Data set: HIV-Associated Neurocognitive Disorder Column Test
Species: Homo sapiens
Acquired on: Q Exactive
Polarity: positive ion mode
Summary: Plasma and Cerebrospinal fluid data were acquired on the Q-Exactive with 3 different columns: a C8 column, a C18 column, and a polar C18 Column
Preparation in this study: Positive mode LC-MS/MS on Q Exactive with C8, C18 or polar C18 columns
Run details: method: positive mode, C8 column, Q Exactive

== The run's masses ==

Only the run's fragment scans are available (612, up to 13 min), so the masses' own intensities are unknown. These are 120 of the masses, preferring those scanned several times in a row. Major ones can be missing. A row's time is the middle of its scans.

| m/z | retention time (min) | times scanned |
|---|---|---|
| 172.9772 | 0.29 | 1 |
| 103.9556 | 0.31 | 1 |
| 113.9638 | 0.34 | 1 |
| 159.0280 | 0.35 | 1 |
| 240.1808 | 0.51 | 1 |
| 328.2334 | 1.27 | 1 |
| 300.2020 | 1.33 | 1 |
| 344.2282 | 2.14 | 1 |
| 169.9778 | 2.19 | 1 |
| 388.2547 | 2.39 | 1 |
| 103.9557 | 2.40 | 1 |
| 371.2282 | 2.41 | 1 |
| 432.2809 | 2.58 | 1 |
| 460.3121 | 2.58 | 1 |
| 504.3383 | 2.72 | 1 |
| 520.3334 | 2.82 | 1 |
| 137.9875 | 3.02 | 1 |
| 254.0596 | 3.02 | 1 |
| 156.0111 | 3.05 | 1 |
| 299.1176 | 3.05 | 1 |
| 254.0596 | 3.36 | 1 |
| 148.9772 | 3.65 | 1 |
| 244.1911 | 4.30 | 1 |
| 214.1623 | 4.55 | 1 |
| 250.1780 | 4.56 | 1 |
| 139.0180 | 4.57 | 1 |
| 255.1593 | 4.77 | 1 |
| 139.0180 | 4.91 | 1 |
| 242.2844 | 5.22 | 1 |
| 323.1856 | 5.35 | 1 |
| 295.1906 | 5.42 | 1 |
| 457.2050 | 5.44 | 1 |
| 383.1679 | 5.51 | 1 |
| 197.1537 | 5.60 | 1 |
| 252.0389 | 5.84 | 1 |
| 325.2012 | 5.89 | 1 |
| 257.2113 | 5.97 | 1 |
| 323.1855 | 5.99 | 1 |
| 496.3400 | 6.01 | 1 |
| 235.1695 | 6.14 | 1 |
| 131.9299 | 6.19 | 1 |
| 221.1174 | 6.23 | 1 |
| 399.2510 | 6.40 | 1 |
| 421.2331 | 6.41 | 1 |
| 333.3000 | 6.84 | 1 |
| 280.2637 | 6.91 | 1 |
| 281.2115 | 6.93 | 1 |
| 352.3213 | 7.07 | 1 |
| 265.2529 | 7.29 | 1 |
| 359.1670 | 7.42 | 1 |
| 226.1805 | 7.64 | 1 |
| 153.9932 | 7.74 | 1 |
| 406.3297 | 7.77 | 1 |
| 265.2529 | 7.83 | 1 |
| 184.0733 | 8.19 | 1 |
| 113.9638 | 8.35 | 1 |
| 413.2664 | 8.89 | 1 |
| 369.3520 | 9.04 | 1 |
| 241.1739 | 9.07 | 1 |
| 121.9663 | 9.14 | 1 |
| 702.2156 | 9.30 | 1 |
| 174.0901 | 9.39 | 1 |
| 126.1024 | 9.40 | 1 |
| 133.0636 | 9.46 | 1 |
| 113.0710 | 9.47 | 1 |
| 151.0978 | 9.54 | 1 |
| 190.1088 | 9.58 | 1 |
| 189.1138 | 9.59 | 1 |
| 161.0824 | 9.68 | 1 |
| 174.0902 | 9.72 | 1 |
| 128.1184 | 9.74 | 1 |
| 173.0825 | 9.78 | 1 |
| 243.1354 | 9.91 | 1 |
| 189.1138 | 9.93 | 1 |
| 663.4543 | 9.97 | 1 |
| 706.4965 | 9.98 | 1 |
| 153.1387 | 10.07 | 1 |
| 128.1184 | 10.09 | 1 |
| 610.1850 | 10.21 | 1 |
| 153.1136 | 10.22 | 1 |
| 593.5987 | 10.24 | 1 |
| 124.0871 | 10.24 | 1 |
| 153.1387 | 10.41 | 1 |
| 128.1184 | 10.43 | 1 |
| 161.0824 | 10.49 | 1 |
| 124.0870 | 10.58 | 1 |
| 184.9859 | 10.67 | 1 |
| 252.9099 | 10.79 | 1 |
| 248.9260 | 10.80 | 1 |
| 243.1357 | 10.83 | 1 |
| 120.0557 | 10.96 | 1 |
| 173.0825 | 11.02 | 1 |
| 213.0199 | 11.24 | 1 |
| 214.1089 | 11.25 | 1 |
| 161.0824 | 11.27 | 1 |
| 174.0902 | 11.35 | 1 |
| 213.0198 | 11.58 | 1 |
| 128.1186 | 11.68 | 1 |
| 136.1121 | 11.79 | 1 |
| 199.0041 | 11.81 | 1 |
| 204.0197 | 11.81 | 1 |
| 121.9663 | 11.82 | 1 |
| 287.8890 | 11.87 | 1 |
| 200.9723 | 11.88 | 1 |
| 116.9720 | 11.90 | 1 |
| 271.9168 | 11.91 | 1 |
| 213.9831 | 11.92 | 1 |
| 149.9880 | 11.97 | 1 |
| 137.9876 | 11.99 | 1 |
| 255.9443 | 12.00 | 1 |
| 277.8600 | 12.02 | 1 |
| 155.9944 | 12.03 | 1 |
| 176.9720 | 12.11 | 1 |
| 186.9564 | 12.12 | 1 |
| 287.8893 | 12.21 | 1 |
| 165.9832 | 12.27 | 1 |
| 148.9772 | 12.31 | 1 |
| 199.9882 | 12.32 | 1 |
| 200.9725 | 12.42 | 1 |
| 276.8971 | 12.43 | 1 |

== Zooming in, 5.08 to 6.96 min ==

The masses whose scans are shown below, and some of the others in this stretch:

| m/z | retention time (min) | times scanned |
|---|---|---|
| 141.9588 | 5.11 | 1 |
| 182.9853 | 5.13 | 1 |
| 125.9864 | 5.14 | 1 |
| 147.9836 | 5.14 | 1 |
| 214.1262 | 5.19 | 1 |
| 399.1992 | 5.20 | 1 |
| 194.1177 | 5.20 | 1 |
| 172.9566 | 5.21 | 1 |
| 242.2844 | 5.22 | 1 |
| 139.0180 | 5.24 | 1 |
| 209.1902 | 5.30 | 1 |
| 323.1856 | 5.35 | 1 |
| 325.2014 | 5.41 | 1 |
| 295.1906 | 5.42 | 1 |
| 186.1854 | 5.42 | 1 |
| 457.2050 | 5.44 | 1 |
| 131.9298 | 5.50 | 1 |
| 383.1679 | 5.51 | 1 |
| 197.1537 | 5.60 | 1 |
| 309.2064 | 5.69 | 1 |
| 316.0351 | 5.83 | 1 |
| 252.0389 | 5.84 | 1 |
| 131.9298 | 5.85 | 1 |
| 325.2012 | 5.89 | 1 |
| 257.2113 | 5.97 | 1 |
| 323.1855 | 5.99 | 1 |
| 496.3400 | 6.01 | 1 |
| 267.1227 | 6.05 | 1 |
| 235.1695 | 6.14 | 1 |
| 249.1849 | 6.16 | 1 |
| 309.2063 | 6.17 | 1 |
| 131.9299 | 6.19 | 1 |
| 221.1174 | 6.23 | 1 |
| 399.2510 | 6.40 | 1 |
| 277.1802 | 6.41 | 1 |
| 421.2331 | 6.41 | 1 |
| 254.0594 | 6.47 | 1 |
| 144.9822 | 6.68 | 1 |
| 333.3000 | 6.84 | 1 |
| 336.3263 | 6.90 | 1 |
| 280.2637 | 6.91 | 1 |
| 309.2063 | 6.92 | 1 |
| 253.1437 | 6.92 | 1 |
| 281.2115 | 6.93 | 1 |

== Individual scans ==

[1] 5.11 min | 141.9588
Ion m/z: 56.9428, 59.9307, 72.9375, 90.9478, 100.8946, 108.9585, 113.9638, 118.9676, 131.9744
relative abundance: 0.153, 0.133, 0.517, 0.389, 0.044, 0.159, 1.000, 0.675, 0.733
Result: Likely inorganic or metal-containing ion.

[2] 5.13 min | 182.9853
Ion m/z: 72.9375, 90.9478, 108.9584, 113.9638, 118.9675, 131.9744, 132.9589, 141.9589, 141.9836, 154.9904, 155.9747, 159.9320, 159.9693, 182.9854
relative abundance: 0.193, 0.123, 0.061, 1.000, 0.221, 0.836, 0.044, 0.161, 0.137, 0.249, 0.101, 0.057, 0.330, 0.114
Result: Likely inorganic or metal-containing ion.

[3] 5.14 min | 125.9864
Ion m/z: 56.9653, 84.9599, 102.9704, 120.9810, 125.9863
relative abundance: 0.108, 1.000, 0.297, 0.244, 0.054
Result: Likely calcium adduct ion: CaC3H4NO2+.

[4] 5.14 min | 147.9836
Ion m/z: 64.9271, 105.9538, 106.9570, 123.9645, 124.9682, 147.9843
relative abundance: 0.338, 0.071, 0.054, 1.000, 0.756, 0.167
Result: Likely inorganic or metal-containing ion.

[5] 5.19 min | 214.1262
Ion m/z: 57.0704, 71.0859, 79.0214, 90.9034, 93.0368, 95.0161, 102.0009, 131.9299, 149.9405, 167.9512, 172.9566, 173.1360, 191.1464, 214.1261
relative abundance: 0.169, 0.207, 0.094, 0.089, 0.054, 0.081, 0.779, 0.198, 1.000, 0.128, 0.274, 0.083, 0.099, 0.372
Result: Composition C11H20NOS+; not identified further.

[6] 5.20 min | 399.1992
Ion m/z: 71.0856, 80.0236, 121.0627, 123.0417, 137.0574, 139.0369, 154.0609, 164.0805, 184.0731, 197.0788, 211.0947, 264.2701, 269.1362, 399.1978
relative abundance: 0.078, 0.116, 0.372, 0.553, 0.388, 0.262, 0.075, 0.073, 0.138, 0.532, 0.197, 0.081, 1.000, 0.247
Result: Formula candidates: C18H32NaO8+, score 0.59. If right, neutral C18H32O8, [M+Na]+. Under C18H32NaO8+: peaks explained: 269.1362 C12H22NaO5+, 211.0947 C9H16NaO4+, 197.0788 C8H14NaO4+, 139.0369 C5H8NaO3+, 137.0574 C6H10NaO2+, 123.0417 C5H8NaO2+, 121.0627 C6H10NaO+, 71.0856 C5H11+. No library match.

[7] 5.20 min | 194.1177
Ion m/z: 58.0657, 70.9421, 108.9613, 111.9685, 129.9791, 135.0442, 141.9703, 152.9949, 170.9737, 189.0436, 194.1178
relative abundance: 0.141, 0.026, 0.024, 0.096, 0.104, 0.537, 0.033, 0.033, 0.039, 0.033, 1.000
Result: Best ion formula, uncertain: C11H16NO2+. This spectrum alone may not be enough to confirm it.
Candidates for C11H16NO2 [M]+, with the chance of each: (4-carboxyphenyl)methyl-trimethylazanium, C[N+](C)(C)Cc1ccc(C(=O)O)cc1 41%; (3-carboxyphenyl)methyl-trimethylazanium, C[N+](C)(C)Cc1cccc(C(=O)O)c1 4%; something else 55%
Peak formulas, by exact mass: 58.0657 C3H8N+ loss of C8H8O2; 135.0442 C8H7O2+ loss of C3H9N; 194.1178 C11H16NO2+ precursor

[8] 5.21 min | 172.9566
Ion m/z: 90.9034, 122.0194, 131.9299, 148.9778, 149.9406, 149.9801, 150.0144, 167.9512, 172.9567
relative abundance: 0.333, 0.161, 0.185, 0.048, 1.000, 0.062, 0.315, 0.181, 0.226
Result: Likely inorganic or metal-containing ion.

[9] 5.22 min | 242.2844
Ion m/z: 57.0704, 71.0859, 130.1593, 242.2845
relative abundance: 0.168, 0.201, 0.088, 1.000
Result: Composition C16H36N+; not identified further. Likely class: Organonitrogen compounds.
Peak formulas, by exact mass: 57.0704 C4H9+ loss of C12H27N; 71.0859 C5H11+ loss of C11H25N; 130.1593 C8H20N+ loss of C8H16; 242.2845 C16H36N+ precursor

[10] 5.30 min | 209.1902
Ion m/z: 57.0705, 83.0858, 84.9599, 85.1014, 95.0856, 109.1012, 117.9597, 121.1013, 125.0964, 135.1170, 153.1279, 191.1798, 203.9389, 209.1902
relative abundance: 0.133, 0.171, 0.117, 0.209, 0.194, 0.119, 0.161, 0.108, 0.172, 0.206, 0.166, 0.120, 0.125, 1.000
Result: Composition C14H25O+; not identified further.
Peak formulas, by exact mass: 57.0705 C4H9+ loss of C10H16O; 83.0858 C6H11+ loss of C8H14O; 85.1014 C6H13+ loss of C8H12O; 95.0856 C7H11+ loss of C7H14O; 109.1012 C8H13+ loss of C6H12O; 121.1013 C9H13+ loss of C5H12O; 125.0964 C8H13O+ loss of C6H12; 135.1170 C10H15+ loss of C4H10O; 153.1279 C10H17O+ loss of C4H8; 191.1798 C14H23+ loss of H2O; 209.1902 C14H25O+ precursor

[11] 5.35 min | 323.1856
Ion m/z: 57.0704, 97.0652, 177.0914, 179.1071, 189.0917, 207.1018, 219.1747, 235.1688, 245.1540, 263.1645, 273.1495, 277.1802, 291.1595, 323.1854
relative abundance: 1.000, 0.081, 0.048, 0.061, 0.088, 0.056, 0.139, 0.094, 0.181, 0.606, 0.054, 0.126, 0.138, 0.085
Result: C18H27O5+; most likely C18H26O5 as [M+H]+. No structure assigned.
Peak formulas, by exact mass: 57.0704 C4H9+; 97.0652 C6H9O+; 177.0914 C11H13O2+ loss of C7H14O3; 179.1071 C11H15O2+ loss of C7H12O3; 189.0917 C12H13O2+ loss of C6H14O3; 207.1018 C12H15O3+ loss of C6H12O2; 219.1747 C15H23O+ loss of C3H4O4; 235.1688 C15H23O2+ loss of C3H4O3; 245.1540 C16H21O2+ loss of C2H6O3; 263.1645 C16H23O3+ loss of C2H4O2; 273.1495 C17H21O3+; 277.1802 C17H25O3+ loss of CH2O2; 291.1595 C17H23O4+ loss of CH4O; 323.1854 C18H27O5+ precursor

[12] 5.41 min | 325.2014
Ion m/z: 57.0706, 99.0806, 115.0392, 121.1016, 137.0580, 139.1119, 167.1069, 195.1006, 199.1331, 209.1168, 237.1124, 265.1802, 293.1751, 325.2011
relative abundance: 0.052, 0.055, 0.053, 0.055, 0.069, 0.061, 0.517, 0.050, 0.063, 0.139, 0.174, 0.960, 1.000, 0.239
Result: C18H29O5+; most likely C18H28O5 as [M+H]+. No structure assigned.
Peak formulas, by exact mass: 57.0706 C4H9+; 99.0806 C6H11O+; 115.0392 C5H7O3+; 121.1016 C9H13+; 139.1119 C9H15O+ loss of C9H14O4; 167.1069 C10H15O2+ loss of C8H14O3; 199.1331 C11H19O3+ loss of C7H10O2; 209.1168 C12H17O3+ loss of C6H12O2; 237.1124 C13H17O4+ loss of C5H12O; 265.1802 C16H25O3+ loss of C2H4O2; 293.1751 C17H25O4+ loss of CH4O; 325.2011 C18H29O5+ precursor

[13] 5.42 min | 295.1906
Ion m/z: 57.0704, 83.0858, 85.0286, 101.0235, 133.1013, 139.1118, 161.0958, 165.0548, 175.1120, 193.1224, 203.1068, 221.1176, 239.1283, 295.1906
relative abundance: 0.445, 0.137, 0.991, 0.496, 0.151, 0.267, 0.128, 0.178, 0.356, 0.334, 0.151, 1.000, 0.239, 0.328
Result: C17H27O4+; most likely C17H26O4 as [M+H]+. No structure assigned.
Peak formulas, by exact mass: 57.0704 C4H9+; 83.0858 C6H11+; 85.0286 C4H5O2+; 101.0235 C4H5O3+ loss of C13H22O; 133.1013 C10H13+ loss of C7H14O4; 139.1118 C9H15O+ loss of C8H12O3; 161.0958 C11H13O+ loss of C6H14O3; 165.0548 C9H9O3+ loss of C8H18O; 175.1120 C12H15O+ loss of C5H12O3; 193.1224 C12H17O2+ loss of C5H10O2; 221.1176 C13H17O3+ loss of C4H10O; 239.1283 C13H19O4+ loss of C4H8; 295.1906 C17H27O4+ precursor

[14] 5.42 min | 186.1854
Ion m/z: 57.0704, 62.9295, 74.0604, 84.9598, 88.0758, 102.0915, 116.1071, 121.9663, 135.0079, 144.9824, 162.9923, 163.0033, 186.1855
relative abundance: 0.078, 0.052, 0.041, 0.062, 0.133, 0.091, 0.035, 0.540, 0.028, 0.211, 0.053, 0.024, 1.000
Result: Composition C11H24NO+; not identified further.

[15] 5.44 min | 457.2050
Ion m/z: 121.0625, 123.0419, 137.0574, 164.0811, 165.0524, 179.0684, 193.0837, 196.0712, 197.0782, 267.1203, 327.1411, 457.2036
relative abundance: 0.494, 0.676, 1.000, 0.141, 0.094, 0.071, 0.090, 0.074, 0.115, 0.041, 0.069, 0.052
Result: C20H34NaO10+; most likely C20H34O10 as [M+Na]+. No structure assigned.
Peak formulas, by exact mass: 121.0625 C6H10NaO+; 123.0419 C5H8NaO2+; 137.0574 C6H10NaO2+; 165.0524 C7H10NaO3+; 179.0684 C8H12NaO3+; 193.0837 C9H14NaO3+; 197.0782 C8H14NaO4+; 267.1203 C12H20NaO5+ loss of C8H14O5; 327.1411 C14H24NaO7+ loss of C6H10O3; 457.2036 C20H34NaO10+ precursor

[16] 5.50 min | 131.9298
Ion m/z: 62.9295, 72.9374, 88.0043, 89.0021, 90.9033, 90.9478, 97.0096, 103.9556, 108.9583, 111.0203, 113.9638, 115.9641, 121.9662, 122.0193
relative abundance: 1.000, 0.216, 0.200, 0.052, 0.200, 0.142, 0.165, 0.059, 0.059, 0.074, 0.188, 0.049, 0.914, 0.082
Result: Likely inorganic or metal-containing ion.

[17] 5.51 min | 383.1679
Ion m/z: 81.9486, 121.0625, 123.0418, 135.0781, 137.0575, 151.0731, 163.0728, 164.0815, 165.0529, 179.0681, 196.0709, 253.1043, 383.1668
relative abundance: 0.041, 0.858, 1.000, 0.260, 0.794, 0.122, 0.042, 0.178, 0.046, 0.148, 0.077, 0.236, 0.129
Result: Formula candidates: C17H28NaO8+, score 0.62. If right, neutral C17H28O8, [M+Na]+. Under C17H28NaO8+: peaks explained: 253.1043 C11H18NaO5+, 179.0681 C8H12NaO3+, 165.0529 C7H10NaO3+, 163.0728 C8H12NaO2+, 151.0731 C7H12NaO2+, 137.0575 C6H10NaO2+, 135.0781 C7H12NaO+, 123.0418 C5H8NaO2+, 121.0625 C6H10NaO+. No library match.

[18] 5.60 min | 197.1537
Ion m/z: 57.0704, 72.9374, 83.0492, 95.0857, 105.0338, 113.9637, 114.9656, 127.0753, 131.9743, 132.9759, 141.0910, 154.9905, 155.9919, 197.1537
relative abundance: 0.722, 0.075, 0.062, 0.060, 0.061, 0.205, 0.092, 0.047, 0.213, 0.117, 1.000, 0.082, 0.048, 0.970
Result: C12H21O2+; most likely C12H20O2 as [M+H]+. No structure assigned.
Candidates for C12H20O2 [M+H]+, with the chance of each: 2-tert-butyl-5,5-dimethylcyclohexane-1,3-dione, CC1(C)CC(=O)C(C(C)(C)C)C(=O)C1 44%; 5,5-dimethyl-3-(2-methylpropoxy)cyclohex-2-en-1-one, CC(C)COC1=CC(=O)CC(C)(C)C1 6%; something else 50%
Peak formulas, by exact mass: 57.0704 C4H9+ loss of C8H12O2; 83.0492 C5H7O+ loss of C7H14O; 95.0857 C7H11+ loss of C5H10O2; 127.0753 C7H11O2+ loss of C5H10; 141.0910 C8H13O2+ loss of C4H8; 197.1537 C12H21O2+ precursor

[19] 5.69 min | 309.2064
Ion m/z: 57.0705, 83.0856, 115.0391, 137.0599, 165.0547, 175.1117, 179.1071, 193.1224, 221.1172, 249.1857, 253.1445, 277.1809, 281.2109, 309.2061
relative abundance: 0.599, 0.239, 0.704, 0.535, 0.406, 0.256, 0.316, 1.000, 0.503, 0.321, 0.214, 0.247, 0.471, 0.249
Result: Composition C18H29O4+; not identified further.
Peak formulas, by exact mass: 57.0705 C4H9+; 83.0856 C6H11+; 115.0391 C5H7O3+ loss of C13H22O; 137.0599 C8H9O2+ loss of C10H20O2; 165.0547 C9H9O3+ loss of C9H20O; 175.1117 C12H15O+ loss of C6H14O3; 179.1071 C11H15O2+ loss of C7H14O2; 193.1224 C12H17O2+ loss of C6H12O2; 221.1172 C13H17O3+ loss of C5H12O; 249.1857 C16H25O2+ loss of C2H4O2; 253.1445 C14H21O4+ loss of C4H8; 277.1809 C17H25O3+ loss of CH4O; 281.2109 C17H29O3+ loss of CO; 309.2061 C18H29O4+ precursor

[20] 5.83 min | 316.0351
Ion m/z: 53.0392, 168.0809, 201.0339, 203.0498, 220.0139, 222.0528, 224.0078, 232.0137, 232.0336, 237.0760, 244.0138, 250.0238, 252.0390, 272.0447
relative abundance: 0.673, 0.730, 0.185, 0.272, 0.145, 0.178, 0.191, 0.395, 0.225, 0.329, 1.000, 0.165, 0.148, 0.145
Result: Efavirenz, C14H9ClF3NO2, [M+H]+, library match (level 2). SMILES O=C1Nc2ccc(Cl)cc2C(C#CC2CC2)(C(F)(F)F)O1. (Benzoxazines).
Peak formulas, by exact mass: 53.0392 C4H5+; 168.0809 C12H10N+ loss of C2ClF3O2; 220.0139 C9H6ClF3N+ loss of C5H4O2; 222.0528 C12H7F3N+ loss of C2H3ClO2; 232.0137 C10H6ClF3N+ loss of C4H4O2; 237.0760 C13H10F3N+•; 244.0138 C11H6ClF3N+ loss of C3H4O2; 252.0390 C13H9ClF2N+ loss of CHFO2; 272.0447 C13H10ClF3N+ loss of CO2

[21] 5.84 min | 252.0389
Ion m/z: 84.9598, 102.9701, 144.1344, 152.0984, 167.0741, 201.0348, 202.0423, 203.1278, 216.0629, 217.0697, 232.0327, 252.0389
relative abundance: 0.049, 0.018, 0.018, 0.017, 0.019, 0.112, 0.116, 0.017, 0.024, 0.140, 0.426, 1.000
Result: C13H9ClF2N+; most likely C13H8ClF2N as [M+H]+. No structure assigned. Likely class: Indoles and derivatives.
Candidates for C13H8ClF2N [M+H]+, with the chance of each: FC(F)n1c2ccccc2c2cc(Cl)ccc21 (in silico) 16%; FC(F)n1c2ccccc2c2ccc(Cl)cc21 (in silico) 3%; something else 81%
Peak formulas, by exact mass: 201.0348 C12H8ClN+•; 202.0423 C12H9ClN+ loss of CF2; 216.0629 C13H8F2N+ loss of HCl; 217.0697 C13H9F2N+•; 232.0327 C13H8ClFN+ loss of HF; 252.0389 C13H9ClF2N+ precursor

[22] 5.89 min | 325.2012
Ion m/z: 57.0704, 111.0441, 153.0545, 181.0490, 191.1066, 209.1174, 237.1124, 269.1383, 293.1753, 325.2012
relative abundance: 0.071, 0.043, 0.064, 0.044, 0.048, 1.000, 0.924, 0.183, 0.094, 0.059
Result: C18H29O5+; most likely C18H28O5 as [M+H]+. No structure assigned.
Peak formulas, by exact mass: 57.0704 C4H9+; 111.0441 C6H7O2+; 153.0545 C8H9O3+ loss of C10H20O2; 181.0490 C9H9O4+ loss of C9H20O; 191.1066 C12H15O2+ loss of C6H14O3; 209.1174 C12H17O3+ loss of C6H12O2; 237.1124 C13H17O4+ loss of C5H12O; 269.1383 C14H21O5+ loss of C4H8; 293.1753 C17H25O4+ loss of CH4O; 325.2012 C18H29O5+ precursor

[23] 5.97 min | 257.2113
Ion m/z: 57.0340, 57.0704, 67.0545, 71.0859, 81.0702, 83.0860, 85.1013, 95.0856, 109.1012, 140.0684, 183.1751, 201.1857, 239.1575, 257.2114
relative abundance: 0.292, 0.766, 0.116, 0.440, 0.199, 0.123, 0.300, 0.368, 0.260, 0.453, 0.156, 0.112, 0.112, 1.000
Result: Lipid MG 12:0 (C15H30O4, [M+H-H2O]+), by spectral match. Class: monoacylglycerol.
Peak formulas, by exact mass: 57.0340 C3H5O+; 57.0704 C4H9+; 67.0545 C5H7+ loss of C10H22O3; 71.0859 C5H11+ loss of C10H18O3; 81.0702 C6H9+ loss of C9H20O3; 83.0860 C6H11+ loss of C9H18O3; 85.1013 C6H13+ loss of C9H16O3; 95.0856 C7H11+ loss of C8H18O3; 109.1012 C8H13+ loss of C7H16O3; 183.1751 C12H23O+ loss of C3H6O2; 201.1857 C12H25O2+ loss of C3H4O; 257.2114 C15H29O3+ precursor

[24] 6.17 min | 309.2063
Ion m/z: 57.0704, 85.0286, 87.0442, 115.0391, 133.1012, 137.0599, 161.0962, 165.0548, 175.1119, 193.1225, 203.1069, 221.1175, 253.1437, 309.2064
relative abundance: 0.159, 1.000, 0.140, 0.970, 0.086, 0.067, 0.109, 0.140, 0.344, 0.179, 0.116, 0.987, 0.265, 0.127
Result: C18H29O4+; most likely C18H28O4 as [M+H]+. No structure assigned.
Peak formulas, by exact mass: 57.0704 C4H9+; 85.0286 C4H5O2+; 87.0442 C4H7O2+; 115.0391 C5H7O3+ loss of C13H22O; 133.1012 C10H13+ loss of C8H16O4; 137.0599 C8H9O2+ loss of C10H20O2; 161.0962 C11H13O+ loss of C7H16O3; 165.0548 C9H9O3+ loss of C9H20O; 175.1119 C12H15O+ loss of C6H14O3; 193.1225 C12H17O2+ loss of C6H12O2; 221.1175 C13H17O3+ loss of C5H12O; 253.1437 C14H21O4+ loss of C4H8; 309.2064 C18H29O4+ precursor

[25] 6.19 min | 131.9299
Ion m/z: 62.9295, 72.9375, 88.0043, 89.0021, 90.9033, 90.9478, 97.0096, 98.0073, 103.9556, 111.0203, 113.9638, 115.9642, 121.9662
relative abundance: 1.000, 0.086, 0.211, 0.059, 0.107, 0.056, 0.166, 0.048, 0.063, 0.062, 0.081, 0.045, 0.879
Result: Likely inorganic or metal-containing ion.

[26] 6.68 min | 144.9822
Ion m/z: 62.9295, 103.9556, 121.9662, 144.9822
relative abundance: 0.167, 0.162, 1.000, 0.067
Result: Likely inorganic or metal-containing ion.

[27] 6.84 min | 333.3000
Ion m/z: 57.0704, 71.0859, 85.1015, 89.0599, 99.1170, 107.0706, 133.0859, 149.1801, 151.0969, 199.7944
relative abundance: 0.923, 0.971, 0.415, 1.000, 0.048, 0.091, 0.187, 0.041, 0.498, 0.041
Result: Tentatively 2-[2-(2-tridecoxyethoxy)ethoxy]ethanol, CCCCCCCCCCCCCOCCOCCOCCO or a related isomer (C19H40O4, [M+H]+). Likely class: Organooxygen compounds.
Peak formulas, by exact mass: 57.0704 C4H9+; 71.0859 C5H11+; 85.1015 C6H13+; 99.1170 C7H15+; 107.0706 C4H11O3+; 151.0969 C6H15O4+ loss of C13H26

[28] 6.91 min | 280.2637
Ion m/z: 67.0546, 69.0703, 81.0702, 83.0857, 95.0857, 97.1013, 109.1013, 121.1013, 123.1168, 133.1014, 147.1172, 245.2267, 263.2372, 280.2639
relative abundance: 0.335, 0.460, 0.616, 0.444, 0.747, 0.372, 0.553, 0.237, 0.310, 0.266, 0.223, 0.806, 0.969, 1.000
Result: Composition C18H34NO+; not identified further. Likely class: Fatty Acyls.
Peak formulas, by exact mass: 67.0546 C5H7+; 69.0703 C5H9+; 81.0702 C6H9+ loss of C12H25NO; 83.0857 C6H11+ loss of C12H23NO; 95.0857 C7H11+ loss of C11H23NO; 97.1013 C7H13+ loss of C11H21NO; 109.1013 C8H13+ loss of C10H21NO; 121.1013 C9H13+ loss of C9H21NO; 123.1168 C9H15+ loss of C9H19NO; 133.1014 C10H13+; 147.1172 C11H15+; 245.2267 C18H29+ loss of H2O + NH3; 263.2372 C18H31O+ loss of NH3; 280.2639 C18H34NO+ precursor

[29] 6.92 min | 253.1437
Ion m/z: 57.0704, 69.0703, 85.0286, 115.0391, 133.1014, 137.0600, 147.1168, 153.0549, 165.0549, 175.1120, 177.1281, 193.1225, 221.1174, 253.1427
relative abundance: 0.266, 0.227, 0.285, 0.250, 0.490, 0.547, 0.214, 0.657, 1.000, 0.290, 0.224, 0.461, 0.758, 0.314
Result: C14H21O4+; most likely C14H20O4 as [M+H]+. No structure assigned.
Peak formulas, by exact mass: 57.0704 C4H9+ loss of C10H12O4; 69.0703 C5H9+ loss of C9H12O4; 85.0286 C4H5O2+ loss of C10H16O2; 115.0391 C5H7O3+ loss of C9H14O; 133.1014 C10H13+ loss of C4H8O4; 137.0600 C8H9O2+ loss of C6H12O2; 147.1168 C11H15+ loss of C3H6O4; 153.0549 C8H9O3+ loss of C6H12O; 165.0549 C9H9O3+ loss of C5H12O; 175.1120 C12H15O+ loss of C2H6O3; 177.1281 C12H17O+ loss of C2H4O3; 193.1225 C12H17O2+ loss of C2H4O2; 221.1174 C13H17O3+ loss of CH4O; 253.1427 C14H21O4+ precursor

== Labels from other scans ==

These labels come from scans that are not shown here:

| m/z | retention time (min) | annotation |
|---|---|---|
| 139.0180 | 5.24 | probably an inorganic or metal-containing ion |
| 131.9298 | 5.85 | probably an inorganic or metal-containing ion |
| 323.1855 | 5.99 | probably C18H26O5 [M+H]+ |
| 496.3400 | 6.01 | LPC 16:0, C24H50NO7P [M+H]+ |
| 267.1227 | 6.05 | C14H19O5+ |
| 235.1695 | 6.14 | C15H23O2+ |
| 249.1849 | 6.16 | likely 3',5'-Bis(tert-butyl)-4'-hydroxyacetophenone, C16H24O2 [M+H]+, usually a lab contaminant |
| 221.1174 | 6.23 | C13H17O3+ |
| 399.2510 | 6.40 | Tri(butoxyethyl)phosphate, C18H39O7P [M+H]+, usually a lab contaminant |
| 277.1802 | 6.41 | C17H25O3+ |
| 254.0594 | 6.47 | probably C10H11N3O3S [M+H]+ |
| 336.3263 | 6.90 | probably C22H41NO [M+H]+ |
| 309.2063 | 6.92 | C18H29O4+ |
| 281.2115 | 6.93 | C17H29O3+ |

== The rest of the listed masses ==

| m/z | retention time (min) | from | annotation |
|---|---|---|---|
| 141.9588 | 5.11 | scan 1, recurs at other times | probably an inorganic or metal-containing ion (perhaps background, or a peak's tail) |
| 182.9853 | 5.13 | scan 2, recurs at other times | probably an inorganic or metal-containing ion (perhaps background, or a peak's tail) |
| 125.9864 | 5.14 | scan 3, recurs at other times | probably a calcium adduct ion (perhaps background, or a peak's tail) |
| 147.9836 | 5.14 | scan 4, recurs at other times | probably an inorganic or metal-containing ion (perhaps background, or a peak's tail) |
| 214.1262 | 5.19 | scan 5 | probably C11H20NOS+ |
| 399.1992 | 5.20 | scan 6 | unknown |
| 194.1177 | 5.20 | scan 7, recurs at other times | tentatively C11H16NO2+ (perhaps background, or a peak's tail) |
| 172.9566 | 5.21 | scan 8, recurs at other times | probably an inorganic or metal-containing ion (perhaps background, or a peak's tail) |
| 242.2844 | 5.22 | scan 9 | C16H36N+ |
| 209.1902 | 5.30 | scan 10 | C14H25O+ |
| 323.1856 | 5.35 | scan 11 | probably C18H26O5 [M+H]+ |
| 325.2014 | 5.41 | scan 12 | probably C18H28O5 [M+H]+ |
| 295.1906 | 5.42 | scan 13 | probably C17H26O4 [M+H]+ |
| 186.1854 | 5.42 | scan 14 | probably C11H24NO+ |
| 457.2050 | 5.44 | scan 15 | probably C20H34O10 [M+Na]+ |
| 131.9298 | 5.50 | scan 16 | probably an inorganic or metal-containing ion |
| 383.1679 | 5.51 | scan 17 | unknown |
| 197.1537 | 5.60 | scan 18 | probably C12H20O2 [M+H]+ |
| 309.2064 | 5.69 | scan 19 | C18H29O4+ |
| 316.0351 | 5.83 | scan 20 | putatively Efavirenz, C14H9ClF3NO2 [M+H]+ |
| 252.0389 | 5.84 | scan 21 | probably C13H8ClF2N [M+H]+ |
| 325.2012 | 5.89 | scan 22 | probably C18H28O5 [M+H]+ |
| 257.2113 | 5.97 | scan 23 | putatively MG 12:0, C15H30O4 [M+H-H2O]+ |
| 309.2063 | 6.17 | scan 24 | probably C18H28O4 [M+H]+ |
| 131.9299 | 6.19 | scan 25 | probably an inorganic or metal-containing ion |
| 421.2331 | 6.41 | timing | probably [M+Na]+ of the molecule that gives 399.2510 (Tri(butoxyethyl)phosphate), usually a lab contaminant |
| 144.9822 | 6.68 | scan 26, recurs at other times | probably an inorganic or metal-containing ion (perhaps background, or a peak's tail) |
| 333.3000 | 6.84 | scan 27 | tentatively 2-[2-(2-tridecoxyethoxy)ethoxy]ethanol or an isomer, C19H40O4 [M+H]+, usually a lab contaminant |
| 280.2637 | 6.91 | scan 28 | C18H34NO+ |
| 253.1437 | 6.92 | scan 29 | probably C14H20O4 [M+H]+ |

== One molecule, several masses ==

- At 6.40 min, 2 masses probably come from one molecule, Tri(butoxyethyl)phosphate (C18H39O7P), usually a lab contaminant: 399.2510 [M+H]+ and 421.2331 [M+Na]+.